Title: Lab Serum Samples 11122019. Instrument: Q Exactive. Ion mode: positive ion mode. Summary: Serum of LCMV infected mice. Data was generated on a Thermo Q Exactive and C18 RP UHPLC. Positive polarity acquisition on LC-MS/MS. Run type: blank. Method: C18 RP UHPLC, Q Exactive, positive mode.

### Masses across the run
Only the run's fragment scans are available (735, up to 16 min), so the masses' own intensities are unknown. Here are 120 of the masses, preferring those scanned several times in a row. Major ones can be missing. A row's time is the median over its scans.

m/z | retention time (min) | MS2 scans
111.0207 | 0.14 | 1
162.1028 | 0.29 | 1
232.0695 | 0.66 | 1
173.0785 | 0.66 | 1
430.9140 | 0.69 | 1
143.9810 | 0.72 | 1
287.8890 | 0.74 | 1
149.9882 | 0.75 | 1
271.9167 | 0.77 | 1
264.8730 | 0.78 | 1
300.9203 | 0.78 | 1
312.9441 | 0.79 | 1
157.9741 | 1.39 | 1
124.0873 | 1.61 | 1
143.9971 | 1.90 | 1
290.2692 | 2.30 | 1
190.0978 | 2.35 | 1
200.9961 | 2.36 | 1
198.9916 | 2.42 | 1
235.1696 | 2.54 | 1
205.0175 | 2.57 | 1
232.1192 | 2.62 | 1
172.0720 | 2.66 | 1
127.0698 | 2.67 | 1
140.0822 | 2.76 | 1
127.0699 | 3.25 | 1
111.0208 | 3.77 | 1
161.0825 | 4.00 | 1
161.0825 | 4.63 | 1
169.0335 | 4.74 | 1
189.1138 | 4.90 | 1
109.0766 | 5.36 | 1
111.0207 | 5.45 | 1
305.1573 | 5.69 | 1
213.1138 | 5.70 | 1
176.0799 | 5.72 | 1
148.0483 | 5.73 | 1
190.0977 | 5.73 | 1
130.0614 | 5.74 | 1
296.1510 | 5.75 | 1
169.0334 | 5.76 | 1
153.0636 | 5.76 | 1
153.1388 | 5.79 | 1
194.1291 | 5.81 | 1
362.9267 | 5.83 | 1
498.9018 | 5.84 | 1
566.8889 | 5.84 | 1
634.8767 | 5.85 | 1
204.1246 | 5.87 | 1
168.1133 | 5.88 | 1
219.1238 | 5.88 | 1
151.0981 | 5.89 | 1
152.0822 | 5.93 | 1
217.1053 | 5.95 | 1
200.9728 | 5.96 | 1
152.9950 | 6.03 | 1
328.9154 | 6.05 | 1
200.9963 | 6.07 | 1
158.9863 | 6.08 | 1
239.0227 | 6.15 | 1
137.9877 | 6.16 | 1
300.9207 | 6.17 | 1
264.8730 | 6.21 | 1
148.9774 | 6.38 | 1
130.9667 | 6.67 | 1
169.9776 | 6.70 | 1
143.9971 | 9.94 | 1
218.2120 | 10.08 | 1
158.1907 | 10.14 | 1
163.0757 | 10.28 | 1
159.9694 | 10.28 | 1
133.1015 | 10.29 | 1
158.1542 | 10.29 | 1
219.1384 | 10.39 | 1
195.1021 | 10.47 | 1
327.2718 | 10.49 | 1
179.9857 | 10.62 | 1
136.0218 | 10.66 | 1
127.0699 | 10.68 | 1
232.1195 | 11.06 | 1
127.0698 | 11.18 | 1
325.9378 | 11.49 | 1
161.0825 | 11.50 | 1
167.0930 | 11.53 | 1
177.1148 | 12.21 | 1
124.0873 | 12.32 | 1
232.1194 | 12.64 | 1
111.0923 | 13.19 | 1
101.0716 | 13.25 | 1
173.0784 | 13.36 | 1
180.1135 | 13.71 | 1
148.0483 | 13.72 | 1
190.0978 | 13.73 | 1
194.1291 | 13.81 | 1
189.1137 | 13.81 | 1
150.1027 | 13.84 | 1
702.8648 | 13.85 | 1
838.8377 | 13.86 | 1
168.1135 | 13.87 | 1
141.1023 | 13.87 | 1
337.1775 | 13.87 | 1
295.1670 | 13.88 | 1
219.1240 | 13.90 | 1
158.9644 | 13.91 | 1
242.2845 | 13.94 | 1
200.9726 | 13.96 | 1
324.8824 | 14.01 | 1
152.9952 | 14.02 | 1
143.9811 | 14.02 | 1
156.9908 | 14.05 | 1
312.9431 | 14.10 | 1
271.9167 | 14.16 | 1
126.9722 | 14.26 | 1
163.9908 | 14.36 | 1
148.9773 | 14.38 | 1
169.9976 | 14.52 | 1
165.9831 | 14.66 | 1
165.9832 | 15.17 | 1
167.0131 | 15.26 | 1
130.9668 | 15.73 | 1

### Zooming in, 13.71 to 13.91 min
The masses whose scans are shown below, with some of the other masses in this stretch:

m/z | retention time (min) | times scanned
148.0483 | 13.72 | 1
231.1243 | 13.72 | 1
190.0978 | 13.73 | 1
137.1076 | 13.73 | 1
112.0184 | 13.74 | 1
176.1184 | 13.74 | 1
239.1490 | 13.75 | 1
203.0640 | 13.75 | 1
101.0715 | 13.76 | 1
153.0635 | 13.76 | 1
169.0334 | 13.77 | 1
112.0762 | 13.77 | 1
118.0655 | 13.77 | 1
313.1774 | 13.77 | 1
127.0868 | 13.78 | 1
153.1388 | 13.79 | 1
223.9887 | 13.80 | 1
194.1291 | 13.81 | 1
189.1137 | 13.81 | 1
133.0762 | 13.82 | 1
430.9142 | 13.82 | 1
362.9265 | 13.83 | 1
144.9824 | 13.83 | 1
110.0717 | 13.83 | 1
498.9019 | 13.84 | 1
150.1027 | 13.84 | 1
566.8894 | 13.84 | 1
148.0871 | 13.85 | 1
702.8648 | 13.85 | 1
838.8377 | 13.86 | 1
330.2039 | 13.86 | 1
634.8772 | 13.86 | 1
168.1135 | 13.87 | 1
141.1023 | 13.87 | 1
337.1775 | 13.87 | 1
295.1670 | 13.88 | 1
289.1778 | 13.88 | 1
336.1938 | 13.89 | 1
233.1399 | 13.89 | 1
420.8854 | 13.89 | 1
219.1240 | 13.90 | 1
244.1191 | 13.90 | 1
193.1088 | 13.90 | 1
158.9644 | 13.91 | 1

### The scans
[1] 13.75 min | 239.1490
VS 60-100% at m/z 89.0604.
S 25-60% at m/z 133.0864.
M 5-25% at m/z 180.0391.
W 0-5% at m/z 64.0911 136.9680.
Tentatively pentaethylene glycol, OCCOCCOCCOCCOCCO (C10H22O6, [M+H]+). Confidence 0.67.
Assigned peaks:
  89.0604: C4H9O2+ (loss of C6H14O4)
  133.0864: C6H13O3+ (loss of C4H10O3)
Candidates for C10H22O6 [M+H]+, with the chance of each:
  pentaethylene glycol, OCCOCCOCCOCCOCCO (0.67)
  something else (0.33)

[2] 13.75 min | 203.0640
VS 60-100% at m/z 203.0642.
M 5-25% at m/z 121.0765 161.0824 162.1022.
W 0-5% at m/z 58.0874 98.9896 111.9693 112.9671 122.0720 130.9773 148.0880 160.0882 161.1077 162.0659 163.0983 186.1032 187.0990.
No formula scored well. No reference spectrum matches.

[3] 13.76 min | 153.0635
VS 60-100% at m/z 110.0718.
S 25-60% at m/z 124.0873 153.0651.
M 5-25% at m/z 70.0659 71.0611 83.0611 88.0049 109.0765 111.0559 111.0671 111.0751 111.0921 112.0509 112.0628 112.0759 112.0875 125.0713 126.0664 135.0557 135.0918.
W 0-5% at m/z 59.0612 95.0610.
Fragments with one fitting formula: 112.0509 C4H6N3O+, 111.0671 C4H7N4+, 111.0559 C5H7N2O+, 83.0611 C4H7N2+, 71.0611 C3H7N2+, 70.0659 C4H8N+. No formula scored well. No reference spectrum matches.

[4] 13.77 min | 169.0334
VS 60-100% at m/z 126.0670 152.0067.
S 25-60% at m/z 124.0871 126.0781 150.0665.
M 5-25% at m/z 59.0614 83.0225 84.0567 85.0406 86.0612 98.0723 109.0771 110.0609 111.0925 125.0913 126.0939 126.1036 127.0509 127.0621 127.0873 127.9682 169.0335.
Reads as inorganic or metal-containing ion. This scan alone may not settle the call. Confidence 0.78.

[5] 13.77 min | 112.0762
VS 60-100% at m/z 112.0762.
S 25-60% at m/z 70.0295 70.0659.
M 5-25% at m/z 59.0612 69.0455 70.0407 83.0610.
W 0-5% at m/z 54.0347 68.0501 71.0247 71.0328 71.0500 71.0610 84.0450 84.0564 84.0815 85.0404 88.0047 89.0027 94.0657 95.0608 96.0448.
C6H10NO+; most likely C6H9NO as [M+H]+. No structure assigned. Confidence 0.79.
Assigned peaks:
  54.0347: C3H4N+ (loss of C3H6O)
  68.0501: C4H6N+ (loss of C2H4O)
  70.0295: C3H4NO+ (loss of C3H6)
  70.0659: C4H8N+ (loss of C2H2O)
  71.0500: C4H7O+ (loss of C2H3N)
  84.0450: C4H6NO+ (loss of C2H4)
  84.0815: C5H10N+ (loss of CO)
  94.0657: C6H8N+ (loss of H2O)
  96.0448: C5H6NO+ (loss of CH4)
  112.0762: C6H10NO+ precursor

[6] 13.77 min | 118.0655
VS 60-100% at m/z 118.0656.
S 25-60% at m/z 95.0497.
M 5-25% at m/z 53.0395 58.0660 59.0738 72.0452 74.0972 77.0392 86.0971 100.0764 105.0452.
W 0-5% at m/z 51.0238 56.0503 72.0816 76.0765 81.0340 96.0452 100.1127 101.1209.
Ion formula C8H8N+; adduct and structure open.

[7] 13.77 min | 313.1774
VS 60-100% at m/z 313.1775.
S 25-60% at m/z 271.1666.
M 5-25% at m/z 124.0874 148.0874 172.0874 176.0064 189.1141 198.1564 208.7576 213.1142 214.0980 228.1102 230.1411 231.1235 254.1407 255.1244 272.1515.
Neutral losses: C2H2O to 271.1666. Fragments with one fitting formula: 172.0874 C10H10N3+, 148.0874 C8H10N3+, 124.0874 C6H10N3+. No formula scored well. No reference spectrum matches.

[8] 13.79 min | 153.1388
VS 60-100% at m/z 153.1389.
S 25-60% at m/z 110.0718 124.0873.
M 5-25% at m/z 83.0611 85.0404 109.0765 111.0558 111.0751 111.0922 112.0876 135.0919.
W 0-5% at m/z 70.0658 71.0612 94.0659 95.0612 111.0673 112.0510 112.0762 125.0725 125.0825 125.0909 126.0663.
Ion formula C9H17N2+; adduct and structure open. This scan alone may not settle the call.

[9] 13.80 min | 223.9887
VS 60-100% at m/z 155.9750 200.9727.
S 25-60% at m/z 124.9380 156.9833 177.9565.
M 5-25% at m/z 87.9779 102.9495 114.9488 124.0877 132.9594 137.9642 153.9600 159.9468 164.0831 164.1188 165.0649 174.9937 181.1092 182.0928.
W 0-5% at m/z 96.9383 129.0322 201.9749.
Reads as inorganic or metal-containing ion. Confidence 0.80.

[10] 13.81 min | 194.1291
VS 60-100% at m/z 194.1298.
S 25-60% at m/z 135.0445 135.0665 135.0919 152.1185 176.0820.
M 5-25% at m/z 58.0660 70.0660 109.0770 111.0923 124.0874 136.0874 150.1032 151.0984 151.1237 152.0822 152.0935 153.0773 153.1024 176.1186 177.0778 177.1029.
Tentative composition C10H16N3O+. Confidence 0.52.
Assigned peaks:
  58.0660: C3H8N+ (loss of C7H8N2O)
  70.0660: C4H8N+ (loss of C6H8N2O)
  109.0770: C6H9N2+ (loss of C4H7NO)
  111.0923: C6H11N2+ (loss of C4H5NO)
  124.0874: C6H10N3+ (loss of C4H6O)
  135.0919: C8H11N2+ (loss of C2H5NO)
  136.0874: C7H10N3+ (loss of C3H6O)
  150.1032: C8H12N3+ (loss of C2H4O)
  151.1237: C9H15N2+ (loss of HNCO)
  152.0822: C7H10N3O+ (loss of C3H6)
  152.1185: C8H14N3+ (loss of C2H2O)
  153.1024: C8H13N2O+ (loss of C2H3N)
  176.1186: C10H14N3+ (loss of H2O)
  177.1029: C10H13N2O+ (loss of NH3)
  194.1298: C10H16N3O+ precursor

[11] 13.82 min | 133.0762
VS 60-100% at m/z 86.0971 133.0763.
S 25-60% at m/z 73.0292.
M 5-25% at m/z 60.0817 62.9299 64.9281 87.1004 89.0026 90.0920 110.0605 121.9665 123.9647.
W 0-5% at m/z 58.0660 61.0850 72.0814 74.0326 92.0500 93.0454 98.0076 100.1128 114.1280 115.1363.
Ion formula C8H9N2+; adduct and structure open. This ion alone may not settle the call. Much of the strong signal is not assigned to this ion.

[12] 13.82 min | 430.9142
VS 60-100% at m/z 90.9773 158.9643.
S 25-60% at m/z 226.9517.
Reads as salt cluster ion. Confidence 0.84.

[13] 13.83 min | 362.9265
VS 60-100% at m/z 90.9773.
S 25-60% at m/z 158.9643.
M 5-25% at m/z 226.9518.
Reads as salt cluster ion. Confidence 0.94.

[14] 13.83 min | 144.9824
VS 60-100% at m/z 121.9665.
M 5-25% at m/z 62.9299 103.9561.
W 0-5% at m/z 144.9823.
Reads as inorganic or metal-containing ion. Confidence 0.80.

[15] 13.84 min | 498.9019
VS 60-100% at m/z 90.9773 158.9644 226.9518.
Reads as salt cluster ion. Confidence 0.96.

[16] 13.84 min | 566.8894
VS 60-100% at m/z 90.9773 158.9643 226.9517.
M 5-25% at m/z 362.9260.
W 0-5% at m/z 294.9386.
Reads as salt cluster ion. Confidence 0.80.

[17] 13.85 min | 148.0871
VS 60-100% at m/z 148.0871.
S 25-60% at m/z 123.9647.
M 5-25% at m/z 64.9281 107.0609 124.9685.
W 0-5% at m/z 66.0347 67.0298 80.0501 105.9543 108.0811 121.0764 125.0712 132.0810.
Tentative composition C8H10N3+.

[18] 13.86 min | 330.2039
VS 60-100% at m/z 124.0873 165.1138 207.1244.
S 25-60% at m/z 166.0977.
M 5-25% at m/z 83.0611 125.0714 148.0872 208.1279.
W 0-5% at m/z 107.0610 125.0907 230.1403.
Fragments with one fitting formula: 125.0714 C6H9N2O+, 124.0873 C6H10N3+, 83.0611 C4H7N2+. No formula scored well. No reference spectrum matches.

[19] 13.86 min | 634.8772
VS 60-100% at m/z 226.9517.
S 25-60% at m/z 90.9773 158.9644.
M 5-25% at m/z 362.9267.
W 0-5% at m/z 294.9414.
Reads as salt cluster ion. Confidence 0.80.

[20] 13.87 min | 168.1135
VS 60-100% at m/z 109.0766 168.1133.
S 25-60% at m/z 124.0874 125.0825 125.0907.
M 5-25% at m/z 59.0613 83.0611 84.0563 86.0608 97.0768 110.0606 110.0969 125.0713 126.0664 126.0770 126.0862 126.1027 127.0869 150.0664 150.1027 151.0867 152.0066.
C8H14N3O+; most likely C8H13N3O as [M+H]+. No structure assigned. Confidence 0.84.
Assigned peaks:
  59.0613: C2H7N2+ (loss of C6H7NO)
  83.0611: C4H7N2+ (loss of C4H7NO)
  84.0563: C3H6N3+ (loss of C5H8O)
  86.0608: C4H8NO+ (loss of C4H6N2)
  97.0768: C5H9N2+ (loss of C3H5NO)
  109.0766: C6H9N2+ (loss of C2H5NO)
  110.0606: C6H8NO+ (loss of C2H6N2)
  110.0969: C7H12N+ (loss of CH2N2O)
  124.0874: C6H10N3+ (loss of C2H4O)
  125.0713: C6H9N2O+ (loss of C2H5N)
  126.0664: C5H8N3O+ (loss of C3H6)
  126.1027: C6H12N3+ (loss of C2H2O)
  127.0869: C6H11N2O+ (loss of C2H3N)
  150.1027: C8H12N3+ (loss of H2O)
  151.0867: C8H11N2O+ (loss of NH3)
  168.1133: C8H14N3O+ precursor

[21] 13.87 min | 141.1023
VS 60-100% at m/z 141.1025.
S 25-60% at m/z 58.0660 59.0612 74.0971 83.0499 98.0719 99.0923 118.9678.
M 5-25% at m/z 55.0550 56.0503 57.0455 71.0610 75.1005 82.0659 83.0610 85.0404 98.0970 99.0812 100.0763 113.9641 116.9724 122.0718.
C7H13N2O+; most likely C7H12N2O as [M+H]+. No structure assigned. Confidence 0.87.
Assigned peaks:
  55.0550: C4H7+ (loss of C3H6N2O)
  56.0503: C3H6N+ (loss of C4H7NO)
  57.0455: C2H5N2+ (loss of C5H8O)
  58.0660: C3H8N+ (loss of C4H5NO)
  59.0612: C2H7N2+ (loss of C5H6O)
  71.0610: C3H7N2+ (loss of C4H6O)
  74.0971: C4H12N+ (loss of C3HNO)
  82.0659: C5H8N+ (loss of C2H5NO)
  83.0499: C5H7O+ (loss of C2H6N2)
  83.0610: C4H7N2+ (loss of C3H6O)
  85.0404: C3H5N2O+ (loss of C4H8)
  98.0970: C6H12N+ (loss of HNCO)
  99.0812: C6H11O+ (loss of CH2N2)
  99.0923: C5H11N2+ (loss of C2H2O)
  100.0763: C5H10NO+ (loss of C2H3N)
  141.1025: C7H13N2O+ precursor

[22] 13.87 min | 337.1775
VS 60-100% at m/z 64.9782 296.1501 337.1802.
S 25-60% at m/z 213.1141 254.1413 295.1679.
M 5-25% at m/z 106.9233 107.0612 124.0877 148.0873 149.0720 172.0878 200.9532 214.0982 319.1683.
Neutral losses: H2O to 319.1683, C2H2O to 295.1679. Fragments with one fitting formula: 172.0878 C10H10N3+, 148.0873 C8H10N3+, 124.0877 C6H10N3+, 107.0612 C6H7N2+. No formula scored well. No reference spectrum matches.

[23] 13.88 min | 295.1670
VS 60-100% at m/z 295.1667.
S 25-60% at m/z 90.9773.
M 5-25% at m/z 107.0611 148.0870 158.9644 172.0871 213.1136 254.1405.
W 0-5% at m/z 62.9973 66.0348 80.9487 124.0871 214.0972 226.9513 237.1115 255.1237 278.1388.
Ion formula C16H19N6+; adduct and structure open. Confidence 0.96.
Assigned peaks:
  66.0348: C4H4N+
  107.0611: C6H7N2+ (loss of C10H12N4)
  124.0871: C6H10N3+ (loss of C10H9N3)
  148.0870: C8H10N3+ (loss of C8H9N3)
  172.0871: C10H10N3+ (loss of C6H9N3)
  213.1136: C12H13N4+ (loss of C4H6N2)
  254.1405: C14H16N5+ (loss of C2H3N)
  295.1667: C16H19N6+ precursor

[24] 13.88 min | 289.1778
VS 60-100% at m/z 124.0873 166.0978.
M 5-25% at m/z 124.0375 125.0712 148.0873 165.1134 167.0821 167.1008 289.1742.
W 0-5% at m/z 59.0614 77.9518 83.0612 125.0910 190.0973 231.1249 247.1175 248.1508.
C14H21N6O+; most likely C14H20N6O as [M+H]+. No structure assigned. This scan alone may not settle the call. Confidence 0.82.
Assigned peaks:
  124.0873: C6H10N3+ (loss of C8H11N3O)
  125.0712: C6H9N2O+ (loss of C8H12N4)
  148.0873: C8H10N3+ (loss of C6H11N3O)
  165.1134: C8H13N4+ (loss of C6H8N2O)
  166.0978: C8H12N3O+ (loss of C6H9N3)

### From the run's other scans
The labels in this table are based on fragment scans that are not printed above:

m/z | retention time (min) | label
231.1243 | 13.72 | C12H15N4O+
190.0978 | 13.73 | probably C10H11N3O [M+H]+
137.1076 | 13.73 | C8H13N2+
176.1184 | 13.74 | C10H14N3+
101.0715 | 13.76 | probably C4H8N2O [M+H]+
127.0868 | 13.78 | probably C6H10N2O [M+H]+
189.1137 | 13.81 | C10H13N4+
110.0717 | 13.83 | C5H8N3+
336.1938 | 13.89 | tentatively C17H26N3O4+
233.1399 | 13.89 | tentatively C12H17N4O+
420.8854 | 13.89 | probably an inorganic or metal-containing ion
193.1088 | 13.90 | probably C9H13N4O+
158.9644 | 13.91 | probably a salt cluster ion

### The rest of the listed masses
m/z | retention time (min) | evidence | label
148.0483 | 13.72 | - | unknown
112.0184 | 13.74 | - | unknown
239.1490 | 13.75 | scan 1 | tentatively pentaethylene glycol, C10H22O6 [M+H]+, usually a lab contaminant
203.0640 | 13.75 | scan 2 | unknown
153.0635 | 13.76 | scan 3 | unknown
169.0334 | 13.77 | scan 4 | probably an inorganic or metal-containing ion
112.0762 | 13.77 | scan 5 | probably C6H9NO [M+H]+
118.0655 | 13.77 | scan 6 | probably C8H8N+
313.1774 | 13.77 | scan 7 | unknown
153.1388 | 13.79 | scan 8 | probably C9H17N2+
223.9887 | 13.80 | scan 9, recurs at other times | probably an inorganic or metal-containing ion (perhaps background, or a peak's tail)
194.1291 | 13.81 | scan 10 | tentatively C10H16N3O+
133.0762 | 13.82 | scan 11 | probably C8H9N2+ (the spectrum may be mixed)
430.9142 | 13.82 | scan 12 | probably a salt cluster ion
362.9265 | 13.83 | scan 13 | probably a salt cluster ion
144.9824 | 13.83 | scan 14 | probably an inorganic or metal-containing ion
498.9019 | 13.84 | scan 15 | probably a salt cluster ion
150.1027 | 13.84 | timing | probably [M+H-H2O]+ of the molecule that gives 168.1135 (C8H13N3O)
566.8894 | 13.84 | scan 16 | probably a salt cluster ion
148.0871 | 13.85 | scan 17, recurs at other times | tentatively C8H10N3+ (perhaps background, or a peak's tail)
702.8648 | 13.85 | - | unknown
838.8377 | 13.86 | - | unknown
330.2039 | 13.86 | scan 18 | unknown
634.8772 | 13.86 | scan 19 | probably a salt cluster ion
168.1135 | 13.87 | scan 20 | probably C8H13N3O [M+H]+
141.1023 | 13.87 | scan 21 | probably C7H12N2O [M+H]+
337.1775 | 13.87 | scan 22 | unknown
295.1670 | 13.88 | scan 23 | C16H19N6+
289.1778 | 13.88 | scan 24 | probably C14H20N6O [M+H]+
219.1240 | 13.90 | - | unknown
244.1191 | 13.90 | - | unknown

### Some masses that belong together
- At 13.87 min, 2 masses probably come from one molecule, C8H13N3O: 168.1135 [M+H]+ and 150.1027 [M+H-H2O]+.